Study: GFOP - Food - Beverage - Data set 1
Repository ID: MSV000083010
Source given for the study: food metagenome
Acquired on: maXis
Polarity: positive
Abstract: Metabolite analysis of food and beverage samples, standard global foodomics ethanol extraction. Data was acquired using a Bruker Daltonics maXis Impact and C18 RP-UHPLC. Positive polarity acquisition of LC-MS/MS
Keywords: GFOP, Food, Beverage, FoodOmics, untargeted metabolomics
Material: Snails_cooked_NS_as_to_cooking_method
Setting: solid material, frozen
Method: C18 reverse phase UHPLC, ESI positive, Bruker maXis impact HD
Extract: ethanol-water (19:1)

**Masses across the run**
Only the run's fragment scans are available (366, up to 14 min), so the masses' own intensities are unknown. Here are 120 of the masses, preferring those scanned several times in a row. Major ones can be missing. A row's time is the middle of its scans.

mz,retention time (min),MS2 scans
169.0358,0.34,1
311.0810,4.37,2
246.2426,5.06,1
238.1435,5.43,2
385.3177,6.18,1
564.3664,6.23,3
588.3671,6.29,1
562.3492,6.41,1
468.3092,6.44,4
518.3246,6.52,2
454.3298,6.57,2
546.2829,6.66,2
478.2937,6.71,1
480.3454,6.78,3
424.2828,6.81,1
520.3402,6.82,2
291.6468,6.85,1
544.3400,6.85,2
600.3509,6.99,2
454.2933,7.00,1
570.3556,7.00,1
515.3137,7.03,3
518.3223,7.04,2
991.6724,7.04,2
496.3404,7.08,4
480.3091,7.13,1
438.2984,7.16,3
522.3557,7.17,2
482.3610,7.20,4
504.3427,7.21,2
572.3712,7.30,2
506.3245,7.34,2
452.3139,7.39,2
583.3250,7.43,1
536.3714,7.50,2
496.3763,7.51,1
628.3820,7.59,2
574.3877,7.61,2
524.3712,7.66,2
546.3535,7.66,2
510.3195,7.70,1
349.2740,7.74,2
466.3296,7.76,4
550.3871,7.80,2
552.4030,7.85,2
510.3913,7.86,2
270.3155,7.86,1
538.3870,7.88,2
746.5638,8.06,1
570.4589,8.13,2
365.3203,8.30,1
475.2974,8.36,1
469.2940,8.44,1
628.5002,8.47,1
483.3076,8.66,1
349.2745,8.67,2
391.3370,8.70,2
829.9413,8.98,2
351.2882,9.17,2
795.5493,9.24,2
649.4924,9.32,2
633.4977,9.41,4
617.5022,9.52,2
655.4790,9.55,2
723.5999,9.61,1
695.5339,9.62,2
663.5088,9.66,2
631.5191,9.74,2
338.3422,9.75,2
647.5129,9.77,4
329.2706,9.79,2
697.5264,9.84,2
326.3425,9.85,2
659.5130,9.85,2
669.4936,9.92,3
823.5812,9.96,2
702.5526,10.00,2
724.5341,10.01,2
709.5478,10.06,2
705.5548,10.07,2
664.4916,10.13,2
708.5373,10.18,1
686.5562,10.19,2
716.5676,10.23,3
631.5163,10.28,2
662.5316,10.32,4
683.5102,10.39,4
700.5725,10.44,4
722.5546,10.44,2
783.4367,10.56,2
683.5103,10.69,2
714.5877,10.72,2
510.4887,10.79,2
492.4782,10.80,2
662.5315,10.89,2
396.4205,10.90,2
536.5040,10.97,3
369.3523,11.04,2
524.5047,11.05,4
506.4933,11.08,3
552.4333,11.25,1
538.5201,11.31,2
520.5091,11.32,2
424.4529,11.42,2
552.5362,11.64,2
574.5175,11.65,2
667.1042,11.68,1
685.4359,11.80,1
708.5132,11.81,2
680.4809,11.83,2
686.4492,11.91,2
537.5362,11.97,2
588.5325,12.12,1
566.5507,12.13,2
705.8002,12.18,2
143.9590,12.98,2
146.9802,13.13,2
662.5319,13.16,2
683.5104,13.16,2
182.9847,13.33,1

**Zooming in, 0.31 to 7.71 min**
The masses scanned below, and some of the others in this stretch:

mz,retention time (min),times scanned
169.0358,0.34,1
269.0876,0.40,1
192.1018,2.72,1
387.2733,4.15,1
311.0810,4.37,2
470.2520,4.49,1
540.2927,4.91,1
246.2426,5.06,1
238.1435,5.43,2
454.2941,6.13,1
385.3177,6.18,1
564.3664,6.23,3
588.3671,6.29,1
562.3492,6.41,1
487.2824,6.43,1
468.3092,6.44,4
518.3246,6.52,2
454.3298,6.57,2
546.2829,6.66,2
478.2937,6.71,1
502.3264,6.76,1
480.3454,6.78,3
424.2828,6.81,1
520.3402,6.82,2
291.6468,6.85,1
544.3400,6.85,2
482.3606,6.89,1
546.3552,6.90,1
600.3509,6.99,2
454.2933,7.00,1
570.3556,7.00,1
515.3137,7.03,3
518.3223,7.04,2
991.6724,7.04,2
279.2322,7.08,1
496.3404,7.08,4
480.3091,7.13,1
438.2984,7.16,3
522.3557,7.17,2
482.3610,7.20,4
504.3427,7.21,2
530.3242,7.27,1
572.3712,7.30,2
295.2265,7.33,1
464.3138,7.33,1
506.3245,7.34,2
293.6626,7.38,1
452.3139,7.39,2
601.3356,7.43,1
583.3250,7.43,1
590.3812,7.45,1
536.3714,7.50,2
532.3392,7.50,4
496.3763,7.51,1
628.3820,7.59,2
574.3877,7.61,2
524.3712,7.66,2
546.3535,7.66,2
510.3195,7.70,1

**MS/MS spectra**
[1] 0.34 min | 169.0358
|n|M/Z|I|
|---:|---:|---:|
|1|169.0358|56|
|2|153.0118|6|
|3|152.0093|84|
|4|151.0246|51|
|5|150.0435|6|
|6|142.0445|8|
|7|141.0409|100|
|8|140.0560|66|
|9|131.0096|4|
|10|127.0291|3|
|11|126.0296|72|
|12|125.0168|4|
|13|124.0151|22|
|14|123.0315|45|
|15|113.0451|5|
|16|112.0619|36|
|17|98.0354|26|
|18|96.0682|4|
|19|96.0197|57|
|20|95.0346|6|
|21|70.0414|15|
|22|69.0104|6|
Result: Precursor loses NH3 to 152.0093, H2O to 151.0246, CO to 141.0409, HNCO to 126.0296. Tentatively Uric acid, O=c1[nH]c(=O)c2[nH]c(O)nc2[nH]1 (C5H4N4O3, [M+H]+). (p = 0.64). Likely class: Imidazopyrimidines.
Candidates for C5H4N4O3 [M+H]+, with the chance of each: Uric acid, O=c1[nH]c(=O)c2[nH]c(O)nc2[nH]1: 0.64 | 2,4-dihydro-1H-pyrazolo[4,3-d]pyrimidine-3,5,7-trione, O=c1[nH]c(=O)c2[nH][nH]c(=O)c2[nH]1: 0.04 | other: 0.32

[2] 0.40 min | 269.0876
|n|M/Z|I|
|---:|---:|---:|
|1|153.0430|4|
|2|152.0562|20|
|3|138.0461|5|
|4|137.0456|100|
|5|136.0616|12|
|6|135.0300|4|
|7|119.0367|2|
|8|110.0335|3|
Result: Precursor loses C5H8O4 to 137.0456. Assigned product ions: 152.0562 C4H10NO5+, 137.0456 C5H5N4O+, 135.0300 C5H3N4O+. [M+H]+ of C10H12N4O5, probably Inosine, O=c1nc[nH]c2c1ncn2C1OC(CO)C(O)C1O. (p = 0.89). Likely class: Purine nucleosides.
Candidates for C10H12N4O5 [M+H]+, with the chance of each: Inosine, O=c1nc[nH]c2c1ncn2C1OC(CO)C(O)C1O: 0.89 | other: 0.11

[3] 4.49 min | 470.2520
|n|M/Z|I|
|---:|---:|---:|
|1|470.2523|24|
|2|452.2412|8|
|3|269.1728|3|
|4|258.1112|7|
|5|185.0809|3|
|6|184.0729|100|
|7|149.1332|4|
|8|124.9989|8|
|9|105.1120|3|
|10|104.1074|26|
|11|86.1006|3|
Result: Assigned product ions: 452.2412 C20H39NO8P+, 124.9989 C2H6O4P+, 104.1074 C5H14NO+. Tentatively the lipid LPC 12:1;O2 (C20H40NO9P, [M+H]+). (p = 0.55)

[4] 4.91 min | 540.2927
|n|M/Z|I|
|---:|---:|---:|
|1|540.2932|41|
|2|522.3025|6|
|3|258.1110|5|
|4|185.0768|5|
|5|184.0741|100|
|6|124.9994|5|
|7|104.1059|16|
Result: Peaks explained: 258.1110 C8H21NO6P+, 124.9994 C2H6O4P+. C24H47NO10P+; most likely C24H46NO10P as [M+H]+. No structure assigned. (p = 0.79)

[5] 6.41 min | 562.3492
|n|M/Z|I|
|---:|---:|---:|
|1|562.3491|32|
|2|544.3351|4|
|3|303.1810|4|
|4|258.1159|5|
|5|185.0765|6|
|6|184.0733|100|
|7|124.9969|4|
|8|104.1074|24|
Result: Likely the lipid PC 20:2 (C28H52NO8P, [M+H]+). (p = 0.81)

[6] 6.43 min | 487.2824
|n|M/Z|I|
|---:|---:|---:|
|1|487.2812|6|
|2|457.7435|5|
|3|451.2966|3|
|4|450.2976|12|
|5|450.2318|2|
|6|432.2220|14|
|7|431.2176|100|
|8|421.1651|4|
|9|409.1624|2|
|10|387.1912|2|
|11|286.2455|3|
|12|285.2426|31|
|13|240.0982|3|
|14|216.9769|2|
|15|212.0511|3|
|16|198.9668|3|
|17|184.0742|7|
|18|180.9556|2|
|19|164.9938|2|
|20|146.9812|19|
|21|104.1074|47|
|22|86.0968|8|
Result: Tentative composition C25H44O7P+. Another ion of the same compound would help confirm this.

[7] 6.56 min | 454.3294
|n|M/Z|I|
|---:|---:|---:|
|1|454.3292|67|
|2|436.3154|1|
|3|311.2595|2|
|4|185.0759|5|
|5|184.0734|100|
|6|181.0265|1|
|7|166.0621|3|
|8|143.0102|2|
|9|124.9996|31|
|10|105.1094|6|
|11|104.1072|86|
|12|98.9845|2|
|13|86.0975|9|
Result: Assigned ions: 124.9996 C2H6O4P+, 104.1072 C5H14NO+. Likely the lipid LPC O-14:0 (C22H48NO6P, [M+H]+). (p = 0.80)

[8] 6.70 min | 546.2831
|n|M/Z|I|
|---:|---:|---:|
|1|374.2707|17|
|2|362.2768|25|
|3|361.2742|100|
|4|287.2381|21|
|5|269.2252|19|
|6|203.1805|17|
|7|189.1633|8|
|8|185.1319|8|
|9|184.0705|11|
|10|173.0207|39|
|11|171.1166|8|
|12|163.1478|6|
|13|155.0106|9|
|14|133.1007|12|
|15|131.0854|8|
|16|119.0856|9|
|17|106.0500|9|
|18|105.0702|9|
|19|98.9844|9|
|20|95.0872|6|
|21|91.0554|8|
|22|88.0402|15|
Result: Fragments: 361.2742 C23H37O3+, 287.2381 C20H31O+, 203.1805 C15H23+, 173.0207 C3H10O6P+. Tentatively the lipid LPS 20:4 (C26H44NO9P, [M+H]+). (p = 0.58)

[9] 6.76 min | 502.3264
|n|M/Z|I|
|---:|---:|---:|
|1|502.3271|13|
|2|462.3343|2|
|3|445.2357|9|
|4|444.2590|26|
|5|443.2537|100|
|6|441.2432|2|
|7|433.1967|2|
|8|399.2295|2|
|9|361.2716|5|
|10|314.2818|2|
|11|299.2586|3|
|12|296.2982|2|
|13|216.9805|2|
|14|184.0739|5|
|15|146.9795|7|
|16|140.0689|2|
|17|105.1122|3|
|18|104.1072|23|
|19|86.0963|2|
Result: Precursor loses C3H9N to 443.2537. Assigned ions: 443.2537 C21H41NaO6P+, 104.1072 C5H14NO+. C24H50NNaO6P+; most likely C24H50NO6P as [M+Na]+. No structure assigned. (p = 0.94) Likely class: Glycerophospholipids.

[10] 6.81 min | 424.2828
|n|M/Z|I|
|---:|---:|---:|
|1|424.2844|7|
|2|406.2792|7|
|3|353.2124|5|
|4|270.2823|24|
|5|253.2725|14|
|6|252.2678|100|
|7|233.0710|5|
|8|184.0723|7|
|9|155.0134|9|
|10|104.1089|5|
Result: C20H43NO6P+; most likely C20H42NO6P as [M+H]+. No structure assigned. (p = 0.88) Likely class: Glycerophospholipids.

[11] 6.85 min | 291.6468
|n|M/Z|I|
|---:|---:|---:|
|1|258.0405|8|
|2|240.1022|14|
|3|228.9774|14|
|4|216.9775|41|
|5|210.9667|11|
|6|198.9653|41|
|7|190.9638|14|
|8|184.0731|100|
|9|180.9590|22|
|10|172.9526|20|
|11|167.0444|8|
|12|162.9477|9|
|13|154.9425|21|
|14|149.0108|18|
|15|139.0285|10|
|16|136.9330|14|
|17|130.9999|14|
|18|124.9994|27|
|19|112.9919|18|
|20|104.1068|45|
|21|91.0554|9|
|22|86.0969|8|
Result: Low-mass fragments fit 86.0969 C5H12N+. Formula: undetermined. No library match.

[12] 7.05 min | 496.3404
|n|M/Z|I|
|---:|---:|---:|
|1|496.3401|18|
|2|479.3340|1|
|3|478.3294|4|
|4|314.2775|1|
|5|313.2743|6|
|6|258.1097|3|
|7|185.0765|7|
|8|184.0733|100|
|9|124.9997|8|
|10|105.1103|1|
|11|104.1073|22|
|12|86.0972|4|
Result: Fragments: 478.3294 C24H49NO6P+, 313.2743 C19H37O3+, 124.9997 C2H6O4P+, 104.1073 C5H14NO+. LPC 16:0, C24H50NO7P, [M+H]+; lysophosphatidylcholine by its class-specific fragments.

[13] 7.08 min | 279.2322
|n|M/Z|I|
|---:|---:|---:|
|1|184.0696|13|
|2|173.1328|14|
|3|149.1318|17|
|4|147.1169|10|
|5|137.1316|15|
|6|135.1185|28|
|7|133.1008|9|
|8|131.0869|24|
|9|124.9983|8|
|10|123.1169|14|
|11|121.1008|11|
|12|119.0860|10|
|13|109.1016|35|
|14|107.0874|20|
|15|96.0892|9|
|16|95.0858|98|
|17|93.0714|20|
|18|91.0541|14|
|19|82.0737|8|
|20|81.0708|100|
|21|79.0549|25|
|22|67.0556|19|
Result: The ion is C18H31O2+. (p = 0.98) Likely class: Fatty Acyls. A better scan would help confirm this.

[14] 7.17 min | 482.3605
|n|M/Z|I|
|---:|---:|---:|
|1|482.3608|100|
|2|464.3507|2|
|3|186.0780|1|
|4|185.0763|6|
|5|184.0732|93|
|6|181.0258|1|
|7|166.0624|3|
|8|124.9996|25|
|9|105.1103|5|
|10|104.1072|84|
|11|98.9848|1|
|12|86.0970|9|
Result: Fragment formulas: 124.9996 C2H6O4P+, 104.1072 C5H14NO+, 86.0970 C5H12N+. Likely the lipid LPC O-16:0 (C24H52NO6P, [M+H]+). (p = 0.74)

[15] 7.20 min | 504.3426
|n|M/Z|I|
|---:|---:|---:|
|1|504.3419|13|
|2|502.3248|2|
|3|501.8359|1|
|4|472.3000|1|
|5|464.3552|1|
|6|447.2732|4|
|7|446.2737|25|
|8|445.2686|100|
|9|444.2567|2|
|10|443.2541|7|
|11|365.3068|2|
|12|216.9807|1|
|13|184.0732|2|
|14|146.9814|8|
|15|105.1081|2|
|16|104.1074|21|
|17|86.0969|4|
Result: Appears at about the same time as scan 14, and together they fit one molecule, C24H52NO6P, as [M+H]+ there and [M+Na]+ here. Precursor loses C3H9N to 445.2686. Fragment formulas: 445.2686 C21H43NaO6P+, 146.9814 C2H5NaO4P+, 104.1074 C5H14NO+. Tentatively the lipid LPC O-16:0 (C24H52NO6P, [M+Na]+). (p = 0.62)

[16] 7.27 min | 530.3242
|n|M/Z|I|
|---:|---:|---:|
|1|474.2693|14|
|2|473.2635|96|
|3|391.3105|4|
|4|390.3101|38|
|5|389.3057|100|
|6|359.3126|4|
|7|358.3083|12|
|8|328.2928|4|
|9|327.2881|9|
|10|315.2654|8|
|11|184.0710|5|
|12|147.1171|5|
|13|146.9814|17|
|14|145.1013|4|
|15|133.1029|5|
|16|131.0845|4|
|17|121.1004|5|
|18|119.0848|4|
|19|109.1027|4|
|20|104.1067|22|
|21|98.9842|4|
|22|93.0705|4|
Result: Precursor loses C2H8NO4P to 389.3057. The ion is C27H49NO7P+. A better scan would help confirm this.

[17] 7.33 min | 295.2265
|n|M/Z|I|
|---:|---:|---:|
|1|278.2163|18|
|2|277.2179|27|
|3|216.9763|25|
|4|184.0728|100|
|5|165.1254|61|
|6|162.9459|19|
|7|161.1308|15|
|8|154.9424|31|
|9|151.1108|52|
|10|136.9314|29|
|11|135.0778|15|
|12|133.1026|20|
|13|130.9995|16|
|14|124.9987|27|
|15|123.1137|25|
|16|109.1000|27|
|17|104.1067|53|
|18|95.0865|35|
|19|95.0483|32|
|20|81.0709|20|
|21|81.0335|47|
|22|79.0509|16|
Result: Low-mass fragments fit 104.1067 C5H14NO+, 81.0335 C5H5O+. Possible markers: 104.1067 (choline). Formula: undetermined. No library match.

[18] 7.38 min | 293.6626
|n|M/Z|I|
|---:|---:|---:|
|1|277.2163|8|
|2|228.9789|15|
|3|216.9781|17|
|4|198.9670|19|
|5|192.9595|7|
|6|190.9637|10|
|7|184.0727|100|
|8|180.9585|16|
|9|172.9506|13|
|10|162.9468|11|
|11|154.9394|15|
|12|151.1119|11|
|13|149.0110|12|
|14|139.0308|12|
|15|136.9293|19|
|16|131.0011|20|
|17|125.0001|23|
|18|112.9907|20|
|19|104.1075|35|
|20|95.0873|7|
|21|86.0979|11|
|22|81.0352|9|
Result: Formula: undetermined. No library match.

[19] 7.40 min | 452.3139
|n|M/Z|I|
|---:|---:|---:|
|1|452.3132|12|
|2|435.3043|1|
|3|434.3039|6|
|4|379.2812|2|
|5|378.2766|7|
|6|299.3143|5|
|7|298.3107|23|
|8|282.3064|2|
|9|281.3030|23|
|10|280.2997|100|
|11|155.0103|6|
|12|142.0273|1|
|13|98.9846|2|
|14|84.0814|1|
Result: Assigned product ions: 298.3107 C19H40NO+, 280.2997 C19H38N+. Tentatively the lipid LPE O-17:1 (C22H46NO6P, [M+H]+). (p = 0.64)

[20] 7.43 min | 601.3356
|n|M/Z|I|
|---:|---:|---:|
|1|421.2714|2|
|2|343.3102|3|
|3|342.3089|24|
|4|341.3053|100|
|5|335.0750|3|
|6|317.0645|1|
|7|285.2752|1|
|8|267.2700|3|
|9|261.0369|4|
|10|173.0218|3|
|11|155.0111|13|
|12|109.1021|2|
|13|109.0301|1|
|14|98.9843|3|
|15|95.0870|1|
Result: Assigned product ions: 341.3053 C21H41O3+, 261.0369 C6H14O9P+, 155.0111 C3H8O5P+. Likely the lipid LPI 18:0 (C27H53O12P, [M+H]+). (p = 0.78)

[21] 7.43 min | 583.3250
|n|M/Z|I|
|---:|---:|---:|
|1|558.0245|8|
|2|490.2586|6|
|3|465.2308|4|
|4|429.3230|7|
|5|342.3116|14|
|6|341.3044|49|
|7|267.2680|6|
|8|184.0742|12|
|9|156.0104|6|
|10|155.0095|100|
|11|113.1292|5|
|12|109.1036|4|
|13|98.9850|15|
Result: Comes out with scan 20, and the two masses fit one molecule, C27H53O12P, as [M+H]+ there and [M+H-H2O]+ here. Tentatively the lipid LPI 18:0 (C27H53O12P, [M+H-H2O]+). A better scan would help confirm this. (p = 0.70)

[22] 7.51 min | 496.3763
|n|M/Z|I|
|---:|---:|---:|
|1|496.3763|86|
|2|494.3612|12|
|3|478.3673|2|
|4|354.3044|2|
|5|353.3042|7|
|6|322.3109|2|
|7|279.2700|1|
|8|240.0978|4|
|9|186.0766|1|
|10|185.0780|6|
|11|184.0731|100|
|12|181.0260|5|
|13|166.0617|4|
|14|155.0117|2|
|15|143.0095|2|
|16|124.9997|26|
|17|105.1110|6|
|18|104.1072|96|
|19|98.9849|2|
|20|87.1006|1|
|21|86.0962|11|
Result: Peaks explained: 124.9997 C2H6O4P+, 104.1072 C5H14NO+. Likely the lipid LPC O-17:0 (C25H54NO6P, [M+H]+). (p = 0.76)

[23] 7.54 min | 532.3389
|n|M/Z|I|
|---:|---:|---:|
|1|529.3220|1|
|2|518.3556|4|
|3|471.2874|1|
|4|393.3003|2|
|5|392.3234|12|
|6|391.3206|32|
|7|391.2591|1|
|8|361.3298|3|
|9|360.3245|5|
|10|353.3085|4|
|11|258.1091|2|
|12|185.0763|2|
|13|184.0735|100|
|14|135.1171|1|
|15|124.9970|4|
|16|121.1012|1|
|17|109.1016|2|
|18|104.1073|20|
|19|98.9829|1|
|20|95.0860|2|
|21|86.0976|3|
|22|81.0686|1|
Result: Assigned ions: 391.3206 C25H43O3+, 104.1073 C5H14NO+. Tentative composition C27H51NO7P+. (p = 0.77) Likely class: Glycerophospholipids.

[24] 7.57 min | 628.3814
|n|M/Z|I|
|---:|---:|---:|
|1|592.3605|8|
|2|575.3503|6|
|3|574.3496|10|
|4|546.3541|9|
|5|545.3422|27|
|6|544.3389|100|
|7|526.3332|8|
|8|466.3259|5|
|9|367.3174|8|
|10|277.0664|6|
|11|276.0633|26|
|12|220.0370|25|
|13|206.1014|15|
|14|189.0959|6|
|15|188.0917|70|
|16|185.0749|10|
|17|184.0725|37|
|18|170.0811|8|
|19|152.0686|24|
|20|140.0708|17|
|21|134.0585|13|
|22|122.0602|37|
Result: Precursor loses 3 H2O to 574.3496. Low-mass fragments fit 170.0811 C8H12NO3+, 140.0708 C7H10NO2+, 122.0602 C7H8NO+. Formula: undetermined. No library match.

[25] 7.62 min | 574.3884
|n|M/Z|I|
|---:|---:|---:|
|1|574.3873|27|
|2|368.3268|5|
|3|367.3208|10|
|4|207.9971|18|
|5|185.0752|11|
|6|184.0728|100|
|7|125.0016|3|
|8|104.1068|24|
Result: lysophosphatidylcholine; LPC 22:3; C30H56NO7P; [M+H]+.

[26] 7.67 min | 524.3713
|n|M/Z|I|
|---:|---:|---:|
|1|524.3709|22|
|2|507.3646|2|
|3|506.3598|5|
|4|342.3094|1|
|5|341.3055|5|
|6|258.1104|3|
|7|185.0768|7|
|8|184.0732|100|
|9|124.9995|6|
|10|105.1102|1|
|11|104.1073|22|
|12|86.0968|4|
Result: Assigned product ions: 506.3598 C26H53NO6P+, 341.3055 C21H41O3+, 124.9995 C2H6O4P+, 104.1073 C5H14NO+. Level 3: LPC 18:0 | C26H54NO7P | [M+H]+.

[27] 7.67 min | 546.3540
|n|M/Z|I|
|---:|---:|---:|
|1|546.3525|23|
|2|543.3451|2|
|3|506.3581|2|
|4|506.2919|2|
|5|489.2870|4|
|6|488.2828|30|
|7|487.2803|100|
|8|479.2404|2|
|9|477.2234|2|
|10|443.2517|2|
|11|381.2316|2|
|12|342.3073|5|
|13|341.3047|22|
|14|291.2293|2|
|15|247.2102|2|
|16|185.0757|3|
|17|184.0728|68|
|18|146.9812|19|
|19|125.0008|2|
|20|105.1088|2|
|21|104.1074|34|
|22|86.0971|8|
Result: Comes out with scan 26, and the two masses fit one molecule, C26H54NO7P, as [M+H]+ there and [M+Na]+ here. Neutral losses: C3H9N (trimethylamine) to 487.2803. Marker ions: 104.1074 choline. Level 3: C26H54NO7P | [M+Na]+ | LPC 18:0 or isomer. Class: lysophosphatidylcholine.

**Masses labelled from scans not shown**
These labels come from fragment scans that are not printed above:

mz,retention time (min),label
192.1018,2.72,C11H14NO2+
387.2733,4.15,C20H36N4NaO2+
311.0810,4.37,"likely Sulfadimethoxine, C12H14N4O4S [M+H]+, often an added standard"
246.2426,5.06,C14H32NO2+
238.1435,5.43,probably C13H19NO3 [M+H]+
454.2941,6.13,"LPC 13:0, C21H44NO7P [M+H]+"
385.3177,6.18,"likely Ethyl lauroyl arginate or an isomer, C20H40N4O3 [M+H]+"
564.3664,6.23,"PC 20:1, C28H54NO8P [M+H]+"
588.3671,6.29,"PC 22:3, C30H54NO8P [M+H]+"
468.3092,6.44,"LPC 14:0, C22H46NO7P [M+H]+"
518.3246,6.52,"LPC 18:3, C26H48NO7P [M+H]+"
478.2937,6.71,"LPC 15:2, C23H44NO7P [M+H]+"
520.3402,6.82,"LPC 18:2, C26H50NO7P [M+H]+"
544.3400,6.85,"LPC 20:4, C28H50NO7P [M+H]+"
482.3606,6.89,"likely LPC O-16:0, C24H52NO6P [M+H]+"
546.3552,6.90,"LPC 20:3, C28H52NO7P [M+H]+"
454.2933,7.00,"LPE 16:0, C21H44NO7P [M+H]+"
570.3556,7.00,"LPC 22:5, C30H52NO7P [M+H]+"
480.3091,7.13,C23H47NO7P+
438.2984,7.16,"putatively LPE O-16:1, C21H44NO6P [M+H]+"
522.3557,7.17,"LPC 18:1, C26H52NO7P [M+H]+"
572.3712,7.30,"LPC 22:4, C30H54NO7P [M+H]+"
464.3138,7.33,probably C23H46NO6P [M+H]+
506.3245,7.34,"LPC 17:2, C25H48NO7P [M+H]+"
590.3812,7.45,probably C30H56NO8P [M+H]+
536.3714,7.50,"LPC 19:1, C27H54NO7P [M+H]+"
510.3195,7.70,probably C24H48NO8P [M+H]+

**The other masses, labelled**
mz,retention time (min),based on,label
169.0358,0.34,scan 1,"tentatively Uric acid, C5H4N4O3 [M+H]+"
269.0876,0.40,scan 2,"likely Inosine, C10H12N4O5 [M+H]+"
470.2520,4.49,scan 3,"tentatively LPC 12:1;O2, C20H40NO9P [M+H]+"
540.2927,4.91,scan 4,probably C24H46NO10P [M+H]+
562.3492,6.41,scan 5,"likely PC 20:2, C28H52NO8P [M+H]+"
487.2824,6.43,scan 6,tentatively C25H44O7P+
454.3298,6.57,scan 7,"likely LPC O-14:0, C22H48NO6P [M+H]+"
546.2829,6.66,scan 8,"tentatively LPS 20:4, C26H44NO9P [M+H]+"
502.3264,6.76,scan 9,probably C24H50NO6P [M+Na]+
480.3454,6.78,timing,probably [M+H]+ of the molecule that gives 502.3264 (C24H50NO6P)
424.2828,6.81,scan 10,probably C20H42NO6P [M+H]+
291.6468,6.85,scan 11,unknown
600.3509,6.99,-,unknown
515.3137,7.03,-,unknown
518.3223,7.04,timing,probably [M+Na]+ of the molecule that gives 496.3404 (LPC 16:0)
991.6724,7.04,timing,probably [2M+H]+ of the molecule that gives 496.3404 (LPC 16:0)
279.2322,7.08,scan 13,probably C18H31O2+
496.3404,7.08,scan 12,"LPC 16:0, C24H50NO7P [M+H]+"
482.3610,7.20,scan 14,"likely LPC O-16:0, C24H52NO6P [M+H]+"
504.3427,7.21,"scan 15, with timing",probably [M+Na]+ of the molecule that gives 482.3610 (likely LPC O-16:0)
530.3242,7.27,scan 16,probably C27H49NO7P+
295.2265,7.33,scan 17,unknown
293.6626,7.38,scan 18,unknown
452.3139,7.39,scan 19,"tentatively LPE O-17:1, C22H46NO6P [M+H]+"
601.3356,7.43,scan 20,"likely LPI 18:0, C27H53O12P [M+H]+"
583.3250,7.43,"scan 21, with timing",probably [M+H-H2O]+ of the molecule that gives 601.3356 (likely LPI 18:0)
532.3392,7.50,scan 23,tentatively C27H51NO7P+
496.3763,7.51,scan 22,"likely LPC O-17:0, C25H54NO6P [M+H]+"
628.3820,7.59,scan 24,unknown
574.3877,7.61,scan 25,"LPC 22:3, C30H56NO7P [M+H]+"
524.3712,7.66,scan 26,"LPC 18:0, C26H54NO7P [M+H]+"
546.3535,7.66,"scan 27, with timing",probably [M+Na]+ of the molecule that gives 524.3712 (LPC 18:0)

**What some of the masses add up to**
- At 6.76 min, 2 masses probably come from one molecule, C24H50NO6P: 502.3264 [M+Na]+ and 480.3454 [M+H]+.
- At 7.08 min, 3 masses probably come from one molecule, LPC 16:0 (C24H50NO7P): 496.3404 [M+H]+, 518.3223 [M+Na]+ and 991.6724 [2M+H]+.
- At 7.20 min, 2 masses probably come from one molecule, likely LPC O-16:0 (C24H52NO6P): 482.3610 [M+H]+ and 504.3427 [M+Na]+.
- At 7.43 min, 2 masses probably come from one molecule, likely LPI 18:0 (C27H53O12P): 601.3356 [M+H]+ and 583.3250 [M+H-H2O]+.
- At 7.66 min, 2 masses probably come from one molecule, LPC 18:0 (C26H54NO7P): 524.3712 [M+H]+ and 546.3535 [M+Na]+.